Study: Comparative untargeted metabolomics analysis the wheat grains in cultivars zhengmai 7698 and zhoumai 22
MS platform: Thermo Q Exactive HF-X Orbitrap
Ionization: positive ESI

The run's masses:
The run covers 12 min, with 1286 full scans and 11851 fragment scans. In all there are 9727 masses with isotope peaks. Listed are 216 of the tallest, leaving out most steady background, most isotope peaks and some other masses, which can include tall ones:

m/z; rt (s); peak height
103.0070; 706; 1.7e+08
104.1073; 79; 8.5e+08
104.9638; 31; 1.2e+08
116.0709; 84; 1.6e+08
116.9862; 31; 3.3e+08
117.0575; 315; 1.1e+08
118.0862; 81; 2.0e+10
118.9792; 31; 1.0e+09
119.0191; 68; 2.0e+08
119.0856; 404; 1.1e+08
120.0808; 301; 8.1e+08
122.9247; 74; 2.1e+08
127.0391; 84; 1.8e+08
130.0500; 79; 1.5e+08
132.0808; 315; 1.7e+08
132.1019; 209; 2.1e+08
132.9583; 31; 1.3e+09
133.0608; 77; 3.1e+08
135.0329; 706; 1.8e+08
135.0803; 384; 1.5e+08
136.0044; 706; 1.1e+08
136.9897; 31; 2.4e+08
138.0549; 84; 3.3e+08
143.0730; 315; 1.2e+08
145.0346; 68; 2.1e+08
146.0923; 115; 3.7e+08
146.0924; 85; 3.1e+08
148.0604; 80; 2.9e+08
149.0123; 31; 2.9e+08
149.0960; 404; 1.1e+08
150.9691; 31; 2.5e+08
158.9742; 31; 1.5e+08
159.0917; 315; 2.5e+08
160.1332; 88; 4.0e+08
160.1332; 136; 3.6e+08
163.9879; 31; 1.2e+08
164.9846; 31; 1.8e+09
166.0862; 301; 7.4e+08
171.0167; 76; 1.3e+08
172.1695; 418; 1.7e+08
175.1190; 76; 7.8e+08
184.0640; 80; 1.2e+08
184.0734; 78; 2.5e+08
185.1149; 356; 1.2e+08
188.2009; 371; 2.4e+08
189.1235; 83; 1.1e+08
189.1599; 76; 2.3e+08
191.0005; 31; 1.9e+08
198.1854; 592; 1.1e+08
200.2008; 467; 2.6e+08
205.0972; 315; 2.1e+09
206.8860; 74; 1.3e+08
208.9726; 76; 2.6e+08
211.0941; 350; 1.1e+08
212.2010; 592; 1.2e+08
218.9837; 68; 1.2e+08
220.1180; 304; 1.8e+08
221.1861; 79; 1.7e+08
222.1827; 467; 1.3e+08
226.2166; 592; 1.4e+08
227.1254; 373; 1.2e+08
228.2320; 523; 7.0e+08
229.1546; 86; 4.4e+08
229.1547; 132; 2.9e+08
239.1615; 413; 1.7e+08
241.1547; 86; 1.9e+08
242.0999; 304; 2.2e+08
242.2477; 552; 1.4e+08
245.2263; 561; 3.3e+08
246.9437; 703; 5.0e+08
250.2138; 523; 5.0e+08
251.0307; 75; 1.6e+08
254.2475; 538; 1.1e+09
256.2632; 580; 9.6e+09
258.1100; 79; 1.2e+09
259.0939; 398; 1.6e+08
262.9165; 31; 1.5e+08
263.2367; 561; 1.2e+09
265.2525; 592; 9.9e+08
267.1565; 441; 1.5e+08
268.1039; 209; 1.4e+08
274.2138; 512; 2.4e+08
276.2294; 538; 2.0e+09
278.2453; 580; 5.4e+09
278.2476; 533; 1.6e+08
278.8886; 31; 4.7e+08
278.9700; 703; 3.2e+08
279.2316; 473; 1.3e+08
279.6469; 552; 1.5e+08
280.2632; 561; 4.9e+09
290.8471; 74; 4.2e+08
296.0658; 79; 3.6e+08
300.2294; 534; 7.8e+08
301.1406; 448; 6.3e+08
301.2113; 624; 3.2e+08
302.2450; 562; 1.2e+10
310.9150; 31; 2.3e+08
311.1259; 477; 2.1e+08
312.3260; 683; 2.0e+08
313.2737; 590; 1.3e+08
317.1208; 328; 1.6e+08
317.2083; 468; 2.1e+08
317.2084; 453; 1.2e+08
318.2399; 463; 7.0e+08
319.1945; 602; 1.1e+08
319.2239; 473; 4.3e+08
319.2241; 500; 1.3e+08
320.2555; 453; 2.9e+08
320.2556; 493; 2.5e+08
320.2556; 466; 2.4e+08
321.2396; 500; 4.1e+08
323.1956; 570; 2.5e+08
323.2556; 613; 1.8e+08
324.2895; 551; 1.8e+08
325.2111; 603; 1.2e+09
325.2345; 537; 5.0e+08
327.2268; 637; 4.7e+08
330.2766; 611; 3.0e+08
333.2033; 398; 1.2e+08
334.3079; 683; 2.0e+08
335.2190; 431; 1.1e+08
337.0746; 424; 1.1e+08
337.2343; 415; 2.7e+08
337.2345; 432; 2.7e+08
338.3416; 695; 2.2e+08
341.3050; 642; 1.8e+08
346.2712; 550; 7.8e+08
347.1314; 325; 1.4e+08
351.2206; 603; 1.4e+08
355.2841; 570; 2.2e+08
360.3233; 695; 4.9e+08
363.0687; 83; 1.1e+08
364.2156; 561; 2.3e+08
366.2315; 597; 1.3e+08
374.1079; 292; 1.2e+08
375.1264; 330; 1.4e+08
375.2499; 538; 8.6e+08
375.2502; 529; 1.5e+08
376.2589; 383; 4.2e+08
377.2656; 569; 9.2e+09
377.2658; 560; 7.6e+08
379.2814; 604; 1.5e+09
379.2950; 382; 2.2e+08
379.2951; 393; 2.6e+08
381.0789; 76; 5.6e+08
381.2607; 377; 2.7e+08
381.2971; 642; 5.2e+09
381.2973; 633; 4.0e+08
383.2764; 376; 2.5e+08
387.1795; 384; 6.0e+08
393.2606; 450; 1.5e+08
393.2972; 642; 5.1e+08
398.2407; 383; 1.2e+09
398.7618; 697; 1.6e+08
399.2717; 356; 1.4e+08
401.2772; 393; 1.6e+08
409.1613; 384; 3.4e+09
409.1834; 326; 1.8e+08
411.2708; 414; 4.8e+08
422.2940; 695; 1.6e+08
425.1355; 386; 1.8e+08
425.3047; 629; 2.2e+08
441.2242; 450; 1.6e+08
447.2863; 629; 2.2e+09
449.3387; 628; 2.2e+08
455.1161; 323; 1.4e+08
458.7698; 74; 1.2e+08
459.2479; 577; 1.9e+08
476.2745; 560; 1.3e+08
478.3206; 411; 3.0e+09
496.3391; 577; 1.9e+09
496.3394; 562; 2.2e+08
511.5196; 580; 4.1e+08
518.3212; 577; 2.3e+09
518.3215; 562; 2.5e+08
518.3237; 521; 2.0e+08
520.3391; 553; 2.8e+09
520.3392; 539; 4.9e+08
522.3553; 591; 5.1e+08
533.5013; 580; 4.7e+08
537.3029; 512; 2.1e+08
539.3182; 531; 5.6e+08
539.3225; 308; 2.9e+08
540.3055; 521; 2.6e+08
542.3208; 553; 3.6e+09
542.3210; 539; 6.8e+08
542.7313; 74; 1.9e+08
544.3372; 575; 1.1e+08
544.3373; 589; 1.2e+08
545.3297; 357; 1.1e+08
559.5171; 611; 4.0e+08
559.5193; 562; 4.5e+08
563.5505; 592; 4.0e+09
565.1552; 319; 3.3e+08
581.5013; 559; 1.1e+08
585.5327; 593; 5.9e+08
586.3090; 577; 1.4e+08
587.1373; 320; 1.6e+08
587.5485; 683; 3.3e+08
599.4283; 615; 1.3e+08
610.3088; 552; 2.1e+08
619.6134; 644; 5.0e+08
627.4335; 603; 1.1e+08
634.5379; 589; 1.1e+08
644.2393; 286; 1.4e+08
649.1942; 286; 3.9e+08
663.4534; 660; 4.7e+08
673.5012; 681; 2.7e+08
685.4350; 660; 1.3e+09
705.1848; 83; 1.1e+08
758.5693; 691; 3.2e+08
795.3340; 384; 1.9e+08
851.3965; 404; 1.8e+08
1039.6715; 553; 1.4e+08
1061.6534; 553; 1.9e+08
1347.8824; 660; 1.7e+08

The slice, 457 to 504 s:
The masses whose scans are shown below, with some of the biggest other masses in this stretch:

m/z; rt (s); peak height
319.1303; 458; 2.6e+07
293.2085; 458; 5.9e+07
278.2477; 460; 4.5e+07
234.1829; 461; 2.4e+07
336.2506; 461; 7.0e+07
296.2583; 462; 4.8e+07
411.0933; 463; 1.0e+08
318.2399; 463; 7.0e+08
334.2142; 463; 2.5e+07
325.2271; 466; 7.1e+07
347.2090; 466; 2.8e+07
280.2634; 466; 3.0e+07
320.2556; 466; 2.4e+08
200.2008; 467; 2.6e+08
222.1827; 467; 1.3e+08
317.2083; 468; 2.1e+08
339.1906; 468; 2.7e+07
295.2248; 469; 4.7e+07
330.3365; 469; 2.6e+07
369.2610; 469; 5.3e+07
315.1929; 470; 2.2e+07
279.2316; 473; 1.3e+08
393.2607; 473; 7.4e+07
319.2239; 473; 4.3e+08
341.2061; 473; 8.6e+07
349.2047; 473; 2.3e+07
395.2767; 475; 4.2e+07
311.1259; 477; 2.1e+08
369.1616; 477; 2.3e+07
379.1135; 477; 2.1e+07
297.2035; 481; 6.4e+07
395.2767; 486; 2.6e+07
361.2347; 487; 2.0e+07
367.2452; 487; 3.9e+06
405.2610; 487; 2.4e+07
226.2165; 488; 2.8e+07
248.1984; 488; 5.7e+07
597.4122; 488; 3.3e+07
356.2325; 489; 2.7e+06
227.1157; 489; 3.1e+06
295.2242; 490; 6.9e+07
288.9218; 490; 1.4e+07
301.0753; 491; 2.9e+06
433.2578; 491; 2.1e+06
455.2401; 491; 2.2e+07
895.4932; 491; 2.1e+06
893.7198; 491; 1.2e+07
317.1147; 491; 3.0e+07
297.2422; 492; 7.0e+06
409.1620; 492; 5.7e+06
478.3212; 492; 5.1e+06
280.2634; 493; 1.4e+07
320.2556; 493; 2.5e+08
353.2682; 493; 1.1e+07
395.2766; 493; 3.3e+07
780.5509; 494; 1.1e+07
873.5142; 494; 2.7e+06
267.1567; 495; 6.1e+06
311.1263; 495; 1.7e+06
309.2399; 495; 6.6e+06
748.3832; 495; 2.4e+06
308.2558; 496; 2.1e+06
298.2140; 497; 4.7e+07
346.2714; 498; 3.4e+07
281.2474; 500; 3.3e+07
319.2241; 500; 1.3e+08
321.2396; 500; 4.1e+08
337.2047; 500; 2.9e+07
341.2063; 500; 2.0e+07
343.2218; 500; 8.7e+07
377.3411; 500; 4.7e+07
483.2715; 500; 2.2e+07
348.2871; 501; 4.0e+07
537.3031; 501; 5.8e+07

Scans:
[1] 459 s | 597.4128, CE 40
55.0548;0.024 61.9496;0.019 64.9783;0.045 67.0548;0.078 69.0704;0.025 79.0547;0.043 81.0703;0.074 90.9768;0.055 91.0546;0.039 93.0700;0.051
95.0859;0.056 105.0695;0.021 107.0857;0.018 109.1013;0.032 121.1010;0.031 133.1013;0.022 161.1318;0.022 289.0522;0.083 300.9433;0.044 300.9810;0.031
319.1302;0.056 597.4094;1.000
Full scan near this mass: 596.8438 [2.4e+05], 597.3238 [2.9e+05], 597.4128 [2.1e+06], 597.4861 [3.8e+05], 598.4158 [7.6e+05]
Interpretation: Fragments with one fitting formula: 133.1013 C10H13+, 121.1010 C9H13+, 109.1013 C8H13+, 107.0857 C8H11+, 105.0695 C8H9+, 95.0859 C7H11+, 93.0700 C7H9+, 91.0546 C7H7+, 81.0703 C6H9+, 79.0547 C6H7+, 69.0704 C5H9+, 67.0548 C5H7+, 55.0548 C4H7+.

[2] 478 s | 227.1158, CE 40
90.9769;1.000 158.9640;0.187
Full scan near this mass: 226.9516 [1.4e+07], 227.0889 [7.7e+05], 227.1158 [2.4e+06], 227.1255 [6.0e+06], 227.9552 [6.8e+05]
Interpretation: Ion formula probably C12H16N2NaO+. Another ion of the same compound would help confirm this. Some main peaks are unassigned, so the spectrum may be mixed. The spectrum may be mixed.

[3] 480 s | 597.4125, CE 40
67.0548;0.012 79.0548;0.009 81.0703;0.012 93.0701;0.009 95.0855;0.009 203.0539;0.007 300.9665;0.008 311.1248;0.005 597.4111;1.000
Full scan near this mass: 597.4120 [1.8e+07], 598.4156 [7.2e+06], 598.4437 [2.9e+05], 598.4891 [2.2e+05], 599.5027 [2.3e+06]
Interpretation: Tentatively Stigmasterol glucoside, CCC(C=CC(C)C1CCC2C3CC=C4CC(OC5OC(CO)C(O)C(O)C5O)CCC4(C)C3CCC12C)C(C)C or a related isomer (C35H58O6, [M+Na]+). This scan alone may not settle the call. Confidence 0.55.
Peaks:
67.0548: C5H7+
79.0548: C6H7+
81.0703: C6H9+
93.0701: C7H9+
95.0855: C7H11+
203.0539: C6H12NaO6+
597.4111: precursor
Possible structures for C35H58O6 [M+Na]+ (probability):
Stigmasterol glucoside, CCC(C=CC(C)C1CCC2C3CC=C4CC(OC5OC(CO)C(O)C(O)C5O)CCC4(C)C3CCC12C)C(C)C (32%)
other (68%)

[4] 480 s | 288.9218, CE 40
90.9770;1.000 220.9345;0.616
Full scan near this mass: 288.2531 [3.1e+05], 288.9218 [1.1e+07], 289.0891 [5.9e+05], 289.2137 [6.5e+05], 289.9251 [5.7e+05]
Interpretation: Likely inorganic or metal-containing ion. This scan alone may not settle the call. Confidence 0.78.

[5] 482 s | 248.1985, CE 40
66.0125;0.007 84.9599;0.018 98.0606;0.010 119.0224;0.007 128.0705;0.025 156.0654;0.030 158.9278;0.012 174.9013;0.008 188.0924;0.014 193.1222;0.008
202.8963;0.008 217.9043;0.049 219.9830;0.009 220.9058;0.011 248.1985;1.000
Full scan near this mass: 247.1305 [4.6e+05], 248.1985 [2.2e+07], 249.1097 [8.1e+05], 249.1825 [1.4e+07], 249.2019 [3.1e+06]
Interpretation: Ion formula C14H27NNaO+; adduct and structure open. Another ion of the same compound would help confirm this.

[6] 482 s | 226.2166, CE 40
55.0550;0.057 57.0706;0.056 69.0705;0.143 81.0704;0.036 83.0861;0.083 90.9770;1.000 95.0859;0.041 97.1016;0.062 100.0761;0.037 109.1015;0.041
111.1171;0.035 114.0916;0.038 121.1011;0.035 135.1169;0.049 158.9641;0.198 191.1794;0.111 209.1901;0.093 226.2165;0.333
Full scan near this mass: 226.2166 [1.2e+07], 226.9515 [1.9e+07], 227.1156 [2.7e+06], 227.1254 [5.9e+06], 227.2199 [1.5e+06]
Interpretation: Ion formula C14H28NO+; adduct and structure open. Some main peaks are unassigned, so the spectrum may be mixed. The spectrum may be mixed.

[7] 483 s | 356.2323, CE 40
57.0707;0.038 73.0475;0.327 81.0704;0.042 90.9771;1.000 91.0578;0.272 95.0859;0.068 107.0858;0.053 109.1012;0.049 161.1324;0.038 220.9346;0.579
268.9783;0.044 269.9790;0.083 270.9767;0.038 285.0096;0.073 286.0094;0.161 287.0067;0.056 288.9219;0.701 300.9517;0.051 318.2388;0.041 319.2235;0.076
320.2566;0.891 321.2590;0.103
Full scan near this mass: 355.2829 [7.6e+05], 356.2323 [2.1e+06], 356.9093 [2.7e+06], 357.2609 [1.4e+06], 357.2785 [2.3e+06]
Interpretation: Precursor loses HCl to 320.2566. Fragments with one fitting formula: 107.0858 C8H11+, 95.0859 C7H11+. The spectrum may be mixed.

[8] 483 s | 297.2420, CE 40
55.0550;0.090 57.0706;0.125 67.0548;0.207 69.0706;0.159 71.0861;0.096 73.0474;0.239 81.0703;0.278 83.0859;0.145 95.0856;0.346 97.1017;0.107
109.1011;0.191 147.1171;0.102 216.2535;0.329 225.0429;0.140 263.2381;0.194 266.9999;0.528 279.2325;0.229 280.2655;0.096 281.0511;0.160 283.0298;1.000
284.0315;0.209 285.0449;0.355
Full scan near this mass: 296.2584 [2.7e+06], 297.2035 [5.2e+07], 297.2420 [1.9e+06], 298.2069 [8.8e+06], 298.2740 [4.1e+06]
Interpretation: Ion formula C18H33O3+; adduct and structure open. This scan alone may not settle the call. The spectrum may be mixed.

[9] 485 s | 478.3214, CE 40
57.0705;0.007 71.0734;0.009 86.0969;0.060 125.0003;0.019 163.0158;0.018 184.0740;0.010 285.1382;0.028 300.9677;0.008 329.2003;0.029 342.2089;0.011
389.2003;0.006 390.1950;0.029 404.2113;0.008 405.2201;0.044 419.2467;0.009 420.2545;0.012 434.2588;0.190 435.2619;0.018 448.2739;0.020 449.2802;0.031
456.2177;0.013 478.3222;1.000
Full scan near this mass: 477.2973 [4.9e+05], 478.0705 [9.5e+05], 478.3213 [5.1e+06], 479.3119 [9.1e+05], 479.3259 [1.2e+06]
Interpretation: [M+H]+ of C33H39N3; best candidate, uncertain: CCN=C1C=CC(=C(c2ccc(N(CC)CC)cc2)c2ccc(N(CC)CC)cc2)c2ccccc21. Confidence 0.68.
Peaks:
86.0969: C5H12N+
285.1382: C20H17N2+
434.2588: C30H32N3+ loss of C3H8
478.3222: precursor
Possible structures for C33H39N3 [M+H]+ (probability):
CCN=C1C=CC(=C(c2ccc(N(CC)CC)cc2)c2ccc(N(CC)CC)cc2)c2ccccc21 (68%)
other (32%)

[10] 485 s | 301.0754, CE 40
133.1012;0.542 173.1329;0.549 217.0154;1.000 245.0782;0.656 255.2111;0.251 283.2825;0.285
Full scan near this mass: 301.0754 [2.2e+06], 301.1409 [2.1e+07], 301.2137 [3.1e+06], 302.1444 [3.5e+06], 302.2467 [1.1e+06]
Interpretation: Ion formula probably C18H15NaOP+. Another ion of the same compound would help confirm this. The spectrum may be mixed.

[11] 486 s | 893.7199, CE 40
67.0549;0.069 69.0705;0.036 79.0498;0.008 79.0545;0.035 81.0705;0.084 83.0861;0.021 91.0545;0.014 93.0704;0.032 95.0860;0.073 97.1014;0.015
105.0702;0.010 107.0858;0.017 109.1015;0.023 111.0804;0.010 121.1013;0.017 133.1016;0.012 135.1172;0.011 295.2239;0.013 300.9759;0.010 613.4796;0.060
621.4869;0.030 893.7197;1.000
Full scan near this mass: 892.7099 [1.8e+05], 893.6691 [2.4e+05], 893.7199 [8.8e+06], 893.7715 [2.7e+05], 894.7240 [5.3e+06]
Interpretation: Ion formula probably C55H98NaO7+.
Peaks:
67.0549: C5H7+
69.0705: C5H9+
79.0545: C6H7+
81.0705: C6H9+
83.0861: C6H11+
91.0545: C7H7+
93.0704: C7H9+
95.0860: C7H11+
97.1014: C7H13+
105.0702: C8H9+
107.0858: C8H11+
109.1015: C8H13+
111.0804: C7H11O+
121.1013: C9H13+
133.1016: C10H13+
135.1172: C10H15+
613.4796: C37H66NaO5+
621.4869: C39H66NaO4+
893.7197: precursor

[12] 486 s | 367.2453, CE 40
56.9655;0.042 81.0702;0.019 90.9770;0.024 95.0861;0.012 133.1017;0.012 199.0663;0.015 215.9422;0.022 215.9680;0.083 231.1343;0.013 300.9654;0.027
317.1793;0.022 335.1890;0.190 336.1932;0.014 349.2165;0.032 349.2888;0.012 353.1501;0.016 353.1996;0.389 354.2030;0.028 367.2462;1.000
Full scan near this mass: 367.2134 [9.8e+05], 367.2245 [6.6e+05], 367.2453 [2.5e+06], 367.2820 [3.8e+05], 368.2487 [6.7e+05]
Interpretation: Ion formula probably C19H36NaO5+. Another ion of the same compound would help confirm this.

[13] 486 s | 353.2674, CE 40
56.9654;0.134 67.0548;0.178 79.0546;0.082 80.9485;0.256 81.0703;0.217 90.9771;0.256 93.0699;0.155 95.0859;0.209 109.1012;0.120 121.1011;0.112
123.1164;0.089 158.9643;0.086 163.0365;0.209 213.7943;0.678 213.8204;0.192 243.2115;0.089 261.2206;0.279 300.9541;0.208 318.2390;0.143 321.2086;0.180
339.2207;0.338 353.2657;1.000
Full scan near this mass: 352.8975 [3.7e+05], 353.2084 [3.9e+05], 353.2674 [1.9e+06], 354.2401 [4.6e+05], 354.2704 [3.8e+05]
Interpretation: Ion formula probably C19H38NaO4+. This scan alone may not settle the call.

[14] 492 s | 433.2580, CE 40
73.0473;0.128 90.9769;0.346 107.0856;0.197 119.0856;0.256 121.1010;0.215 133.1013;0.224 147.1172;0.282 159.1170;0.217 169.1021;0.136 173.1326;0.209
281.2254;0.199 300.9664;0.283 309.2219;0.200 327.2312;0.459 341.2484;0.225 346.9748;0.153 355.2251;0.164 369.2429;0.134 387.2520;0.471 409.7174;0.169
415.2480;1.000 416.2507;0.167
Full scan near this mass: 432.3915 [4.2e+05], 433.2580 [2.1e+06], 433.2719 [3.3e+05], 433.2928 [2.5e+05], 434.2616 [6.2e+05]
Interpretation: Likely formula C25H36O6 ([M+H]+, ion C25H37O6+). Confidence 0.74.
Peaks:
107.0856: C8H11+
119.0856: C9H11+
121.1010: C9H13+
133.1013: C10H13+
147.1172: C11H15+
159.1170: C12H15+
169.1021: C13H13+
173.1326: C13H17+
309.2219: C22H29O+
341.2484: C23H33O2+ loss of C2H4O4
369.2429: C24H33O3+ loss of CH2O2 + H2O
415.2480: C25H35O5+ loss of H2O

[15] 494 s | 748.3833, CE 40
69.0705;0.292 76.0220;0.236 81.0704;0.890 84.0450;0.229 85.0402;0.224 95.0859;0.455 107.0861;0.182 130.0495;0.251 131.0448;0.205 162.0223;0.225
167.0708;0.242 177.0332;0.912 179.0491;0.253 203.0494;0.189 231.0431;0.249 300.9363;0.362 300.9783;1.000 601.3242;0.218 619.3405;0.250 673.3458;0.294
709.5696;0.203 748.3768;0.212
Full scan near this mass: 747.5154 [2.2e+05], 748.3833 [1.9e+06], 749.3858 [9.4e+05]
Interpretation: Precursor loses C5H7NO3 to 619.3405. Fragments with one fitting formula: 107.0861 C8H11+, 95.0859 C7H11+, 85.0402 C3H5N2O+, 84.0450 C4H6NO+, 81.0704 C6H9+, 69.0705 C5H9+.

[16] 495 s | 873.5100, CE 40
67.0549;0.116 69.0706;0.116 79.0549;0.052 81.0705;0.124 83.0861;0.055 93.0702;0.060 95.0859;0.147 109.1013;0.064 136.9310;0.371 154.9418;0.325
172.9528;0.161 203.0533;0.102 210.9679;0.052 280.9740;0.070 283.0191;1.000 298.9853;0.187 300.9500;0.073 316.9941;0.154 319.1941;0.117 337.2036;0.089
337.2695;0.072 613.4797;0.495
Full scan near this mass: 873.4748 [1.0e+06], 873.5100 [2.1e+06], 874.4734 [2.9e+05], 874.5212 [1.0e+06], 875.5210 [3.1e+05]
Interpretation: Fragments with one fitting formula: 109.1013 C8H13+, 95.0859 C7H11+, 93.0702 C7H9+, 83.0861 C6H11+, 81.0705 C6H9+, 79.0549 C6H7+, 69.0706 C5H9+, 67.0549 C5H7+.

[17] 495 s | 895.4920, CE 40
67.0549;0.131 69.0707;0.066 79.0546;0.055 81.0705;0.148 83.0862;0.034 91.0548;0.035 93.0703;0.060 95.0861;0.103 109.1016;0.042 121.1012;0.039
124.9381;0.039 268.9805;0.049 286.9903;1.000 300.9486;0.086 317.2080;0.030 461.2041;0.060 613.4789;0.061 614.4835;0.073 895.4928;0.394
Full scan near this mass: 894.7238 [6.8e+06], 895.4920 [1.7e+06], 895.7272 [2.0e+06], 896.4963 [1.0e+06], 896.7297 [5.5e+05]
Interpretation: Fragments with one fitting formula: 95.0861 C7H11+, 93.0703 C7H9+, 81.0705 C6H9+, 79.0546 C6H7+, 67.0549 C5H7+. The spectrum may be mixed.

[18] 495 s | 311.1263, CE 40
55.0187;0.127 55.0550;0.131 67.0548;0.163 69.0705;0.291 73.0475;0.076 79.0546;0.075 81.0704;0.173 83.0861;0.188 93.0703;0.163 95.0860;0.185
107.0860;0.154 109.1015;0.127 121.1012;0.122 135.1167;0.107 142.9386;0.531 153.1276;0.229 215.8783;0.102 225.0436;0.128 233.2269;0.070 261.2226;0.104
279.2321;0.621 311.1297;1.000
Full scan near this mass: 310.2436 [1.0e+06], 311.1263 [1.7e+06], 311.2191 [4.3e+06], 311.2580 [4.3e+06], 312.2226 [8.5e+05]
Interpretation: Fragments with one fitting formula: 153.1276 C10H17O+, 135.1167 C10H15+, 121.1012 C9H13+, 109.1015 C8H13+, 107.0860 C8H11+, 95.0860 C7H11+, 93.0703 C7H9+, 83.0861 C6H11+, 81.0704 C6H9+, 79.0546 C6H7+, 69.0705 C5H9+, 67.0548 C5H7+, 55.0550 C4H7+. The spectrum may be mixed.

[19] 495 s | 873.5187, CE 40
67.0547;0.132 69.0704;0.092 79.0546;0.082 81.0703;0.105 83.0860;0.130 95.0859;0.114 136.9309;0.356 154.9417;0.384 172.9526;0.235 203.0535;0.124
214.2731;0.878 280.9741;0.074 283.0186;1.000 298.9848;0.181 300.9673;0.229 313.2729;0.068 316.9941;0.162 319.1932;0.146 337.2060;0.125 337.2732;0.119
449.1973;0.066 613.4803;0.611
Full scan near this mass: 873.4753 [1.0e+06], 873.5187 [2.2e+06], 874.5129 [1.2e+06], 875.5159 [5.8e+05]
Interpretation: Fragments with one fitting formula: 95.0859 C7H11+, 83.0860 C6H11+, 81.0703 C6H9+, 79.0546 C6H7+, 69.0704 C5H9+, 67.0547 C5H7+.

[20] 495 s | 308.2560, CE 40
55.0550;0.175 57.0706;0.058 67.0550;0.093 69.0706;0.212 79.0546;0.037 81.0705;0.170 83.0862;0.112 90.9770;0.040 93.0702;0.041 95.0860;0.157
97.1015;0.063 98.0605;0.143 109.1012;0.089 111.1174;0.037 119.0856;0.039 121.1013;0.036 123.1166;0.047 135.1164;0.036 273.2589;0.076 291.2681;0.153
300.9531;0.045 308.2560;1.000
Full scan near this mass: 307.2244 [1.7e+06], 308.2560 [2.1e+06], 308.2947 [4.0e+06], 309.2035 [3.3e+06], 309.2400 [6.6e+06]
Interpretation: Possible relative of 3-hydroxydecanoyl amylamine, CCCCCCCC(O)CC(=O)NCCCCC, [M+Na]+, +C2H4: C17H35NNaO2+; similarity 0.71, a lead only. Ranked ion formulas (unconfirmed): C17H35NNaO2+, score 0.14. Fragments with one fitting formula: 111.1174 C8H15+, 98.0605 C5H8NO+, 97.1015 C7H13+, 95.0860 C7H11+, 93.0702 C7H9+, 83.0862 C6H11+, 81.0705 C6H9+, 79.0546 C6H7+, 69.0706 C5H9+, 67.0550 C5H7+, 57.0706 C4H9+, 55.0550 C4H7+. The spectrum may be mixed.

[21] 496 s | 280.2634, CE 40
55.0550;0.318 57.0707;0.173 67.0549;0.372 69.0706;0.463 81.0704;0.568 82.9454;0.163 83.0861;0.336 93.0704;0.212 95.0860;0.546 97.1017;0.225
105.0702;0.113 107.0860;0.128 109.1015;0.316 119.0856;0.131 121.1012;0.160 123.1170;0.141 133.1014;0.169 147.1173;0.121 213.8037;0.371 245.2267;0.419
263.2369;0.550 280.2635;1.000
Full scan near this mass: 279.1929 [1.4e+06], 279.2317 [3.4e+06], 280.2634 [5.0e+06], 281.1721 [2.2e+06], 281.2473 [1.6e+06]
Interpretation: Ion formula C18H34NO+; adduct and structure open. Confidence 1.00.
Peaks:
55.0550: C4H7+
57.0707: C4H9+
67.0549: C5H7+
69.0706: C5H9+
81.0704: C6H9+
83.0861: C6H11+
93.0704: C7H9+
95.0860: C7H11+
97.1017: C7H13+
105.0702: C8H9+
107.0860: C8H11+
109.1015: C8H13+
119.0856: C9H11+
121.1012: C9H13+
123.1170: C9H15+
133.1014: C10H13+
147.1173: C11H15+
245.2267: C18H29+ loss of H2O + NH3
263.2369: C18H31O+ loss of NH3
280.2635: precursor

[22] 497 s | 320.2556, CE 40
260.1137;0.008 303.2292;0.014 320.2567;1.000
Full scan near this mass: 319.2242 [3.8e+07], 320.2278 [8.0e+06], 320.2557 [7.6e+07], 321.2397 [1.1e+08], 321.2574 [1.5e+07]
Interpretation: Ion formula C18H35NNaO2+; adduct and structure open. Another ion of the same compound would help confirm this. Confidence 0.97.
Peaks:
303.2292: C18H32NaO2+ loss of NH3
320.2567: precursor

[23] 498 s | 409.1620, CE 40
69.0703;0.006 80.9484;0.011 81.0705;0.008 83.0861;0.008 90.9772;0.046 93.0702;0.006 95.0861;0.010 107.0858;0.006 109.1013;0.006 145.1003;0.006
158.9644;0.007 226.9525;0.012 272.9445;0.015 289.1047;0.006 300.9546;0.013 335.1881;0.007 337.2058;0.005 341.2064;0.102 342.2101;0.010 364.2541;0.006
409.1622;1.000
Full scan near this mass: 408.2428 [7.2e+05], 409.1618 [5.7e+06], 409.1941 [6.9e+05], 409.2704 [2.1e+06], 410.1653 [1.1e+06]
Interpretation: Fragments with one fitting formula: 109.1013 C8H13+, 107.0858 C8H11+, 95.0861 C7H11+, 93.0702 C7H9+, 83.0861 C6H11+, 81.0705 C6H9+, 69.0703 C5H9+.

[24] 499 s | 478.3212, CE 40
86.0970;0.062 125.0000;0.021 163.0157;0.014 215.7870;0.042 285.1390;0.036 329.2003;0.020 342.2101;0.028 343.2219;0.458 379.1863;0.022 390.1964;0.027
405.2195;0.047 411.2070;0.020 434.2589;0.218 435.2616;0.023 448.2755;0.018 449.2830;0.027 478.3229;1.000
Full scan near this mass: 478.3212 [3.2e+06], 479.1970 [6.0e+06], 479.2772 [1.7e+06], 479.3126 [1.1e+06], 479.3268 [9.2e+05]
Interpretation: Ion formula probably C33H40N3+. This scan alone may not settle the call.

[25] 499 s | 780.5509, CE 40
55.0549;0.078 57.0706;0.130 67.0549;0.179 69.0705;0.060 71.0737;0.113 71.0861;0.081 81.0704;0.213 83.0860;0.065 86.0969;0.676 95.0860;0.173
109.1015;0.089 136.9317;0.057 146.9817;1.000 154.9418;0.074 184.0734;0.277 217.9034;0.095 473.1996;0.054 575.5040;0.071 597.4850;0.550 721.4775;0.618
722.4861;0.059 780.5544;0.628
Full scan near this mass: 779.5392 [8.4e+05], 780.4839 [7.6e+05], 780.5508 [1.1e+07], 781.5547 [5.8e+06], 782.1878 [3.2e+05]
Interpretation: Ion formula C42H80NNaO8P+; adduct and structure open. Confidence 0.96. Likely class: Glycerophospholipids.
Peaks:
55.0549: C4H7+
57.0706: C4H9+
67.0549: C5H7+
69.0705: C5H9+
71.0861: C5H11+
81.0704: C6H9+
83.0860: C6H11+
86.0969: C5H12N+
95.0860: C7H11+
109.1015: C8H13+
146.9817: C2H5NaO4P+
721.4775: C39H71NaO8P+ loss of C3H9N
780.5544: precursor

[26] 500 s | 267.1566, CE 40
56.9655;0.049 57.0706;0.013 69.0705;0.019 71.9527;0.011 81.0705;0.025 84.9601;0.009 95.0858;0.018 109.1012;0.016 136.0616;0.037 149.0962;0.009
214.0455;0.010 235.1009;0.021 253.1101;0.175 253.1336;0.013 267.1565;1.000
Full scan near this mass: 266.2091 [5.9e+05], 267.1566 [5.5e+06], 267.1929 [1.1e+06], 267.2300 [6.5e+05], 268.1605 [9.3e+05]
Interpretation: Likely formula C13H24O4 ([M+Na]+, ion C13H24NaO4+).

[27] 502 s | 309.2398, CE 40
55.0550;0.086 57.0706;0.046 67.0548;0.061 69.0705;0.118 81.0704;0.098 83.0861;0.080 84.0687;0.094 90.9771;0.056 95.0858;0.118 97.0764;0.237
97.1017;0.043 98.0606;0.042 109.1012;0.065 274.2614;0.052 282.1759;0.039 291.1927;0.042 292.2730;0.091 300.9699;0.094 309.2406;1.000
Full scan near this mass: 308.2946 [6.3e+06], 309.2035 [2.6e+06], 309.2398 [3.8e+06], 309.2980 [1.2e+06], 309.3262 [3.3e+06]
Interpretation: Ranked ion formulas (unconfirmed): C15H29N6O+, score 0.39. Fragments with one fitting formula: 109.1012 C8H13+, 98.0606 C5H8NO+, 97.1017 C7H13+, 97.0764 C5H9N2+, 95.0858 C7H11+, 83.0861 C6H11+, 81.0704 C6H9+, 69.0705 C5H9+, 67.0548 C5H7+, 57.0706 C4H9+, 55.0550 C4H7+. The spectrum may be mixed.

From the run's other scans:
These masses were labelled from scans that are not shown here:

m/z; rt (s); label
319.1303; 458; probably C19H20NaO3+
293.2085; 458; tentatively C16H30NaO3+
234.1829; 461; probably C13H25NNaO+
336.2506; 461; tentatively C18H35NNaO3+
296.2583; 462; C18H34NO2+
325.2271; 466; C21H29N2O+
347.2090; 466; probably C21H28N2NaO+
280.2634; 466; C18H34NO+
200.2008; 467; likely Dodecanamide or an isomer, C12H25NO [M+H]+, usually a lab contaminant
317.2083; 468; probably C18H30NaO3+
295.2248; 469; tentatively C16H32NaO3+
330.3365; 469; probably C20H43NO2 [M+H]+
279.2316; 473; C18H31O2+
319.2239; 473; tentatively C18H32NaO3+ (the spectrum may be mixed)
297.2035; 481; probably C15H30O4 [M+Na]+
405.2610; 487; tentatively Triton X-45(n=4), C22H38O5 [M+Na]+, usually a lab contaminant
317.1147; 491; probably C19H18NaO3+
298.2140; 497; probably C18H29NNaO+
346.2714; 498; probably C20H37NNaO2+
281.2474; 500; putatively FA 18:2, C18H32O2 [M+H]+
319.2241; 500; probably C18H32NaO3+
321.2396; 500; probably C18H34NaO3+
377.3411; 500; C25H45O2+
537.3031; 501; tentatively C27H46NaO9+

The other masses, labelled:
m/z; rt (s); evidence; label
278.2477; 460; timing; probably [M+H-H2O]+ of the molecule that gives 296.2583 (C18H33NO2)
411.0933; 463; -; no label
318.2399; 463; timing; probably [M+Na]+ of the molecule that gives 296.2583 (C18H33NO2)
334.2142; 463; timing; probably [M+K]+ of the molecule that gives 296.2583 (C18H33NO2)
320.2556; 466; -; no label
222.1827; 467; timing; probably [M+Na]+ of the molecule that gives 200.2008 (likely Dodecanamide or an isomer), usually a lab contaminant
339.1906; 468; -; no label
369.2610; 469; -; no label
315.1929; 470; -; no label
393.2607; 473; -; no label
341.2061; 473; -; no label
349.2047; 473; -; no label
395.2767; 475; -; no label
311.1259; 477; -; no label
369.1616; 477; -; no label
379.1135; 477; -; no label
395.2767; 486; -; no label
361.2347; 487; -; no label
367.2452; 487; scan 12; tentatively C19H36NaO5+
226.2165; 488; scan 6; probably C14H28NO+ (the spectrum may be mixed)
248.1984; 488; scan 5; probably C14H27NNaO+
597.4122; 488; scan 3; tentatively Stigmasterol glucoside or an isomer, C35H58O6 [M+Na]+
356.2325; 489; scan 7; no label
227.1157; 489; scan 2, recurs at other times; tentatively C12H16N2NaO+ (the spectrum may be mixed) (perhaps background, or a peak's tail)
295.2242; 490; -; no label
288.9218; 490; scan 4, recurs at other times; probably an inorganic or metal-containing ion (perhaps background, or a peak's tail)
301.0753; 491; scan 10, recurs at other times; tentatively C18H15NaOP+ (the spectrum may be mixed) (perhaps background, or a peak's tail)
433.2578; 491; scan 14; probably C25H36O6 [M+H]+
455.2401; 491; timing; probably [M+Na]+ of the molecule that gives 433.2578 (C25H36O6)
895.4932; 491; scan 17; no label
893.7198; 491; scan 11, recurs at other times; tentatively C55H98NaO7+ (perhaps background, or a peak's tail)
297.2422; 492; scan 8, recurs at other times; probably C18H33O3+ (the spectrum may be mixed) (perhaps background, or a peak's tail)
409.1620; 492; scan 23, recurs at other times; no label (perhaps background, or a peak's tail)
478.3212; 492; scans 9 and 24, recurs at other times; tentatively CCN=C1C=CC(=C(c2ccc(N(CC)CC)cc2)c2ccc(N(CC)CC)cc2)c2ccccc21, C33H39N3 [M+H]+, usually a lab contaminant (perhaps background, or a peak's tail)
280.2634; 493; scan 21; C18H34NO+
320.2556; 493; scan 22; probably C18H35NNaO2+
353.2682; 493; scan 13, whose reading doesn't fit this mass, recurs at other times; no label (perhaps background, or a peak's tail)
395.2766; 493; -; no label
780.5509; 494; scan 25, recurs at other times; C42H80NNaO8P+ (perhaps background, or a peak's tail)
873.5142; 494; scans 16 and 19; no label
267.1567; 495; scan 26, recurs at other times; probably C13H24O4 [M+Na]+ (perhaps background, or a peak's tail)
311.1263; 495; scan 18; no label
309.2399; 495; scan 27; no label
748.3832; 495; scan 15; no label
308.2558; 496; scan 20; no label
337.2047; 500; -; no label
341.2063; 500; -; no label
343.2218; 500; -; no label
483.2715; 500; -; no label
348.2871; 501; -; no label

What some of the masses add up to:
- At 462 s, 4 masses probably come from one molecule, C18H33NO2: 296.2583 [M+H]+, 318.2399 [M+Na]+, 334.2142 [M+K]+ and 278.2477 [M+H-H2O]+.
- At 467 s, 2 masses probably come from one molecule, likely Dodecanamide or an isomer (C12H25NO), usually a lab contaminant: 200.2008 [M+H]+ and 222.1827 [M+Na]+.
- At 491 s, 2 masses probably come from one molecule, C25H36O6: 433.2578 [M+H]+ and 455.2401 [M+Na]+.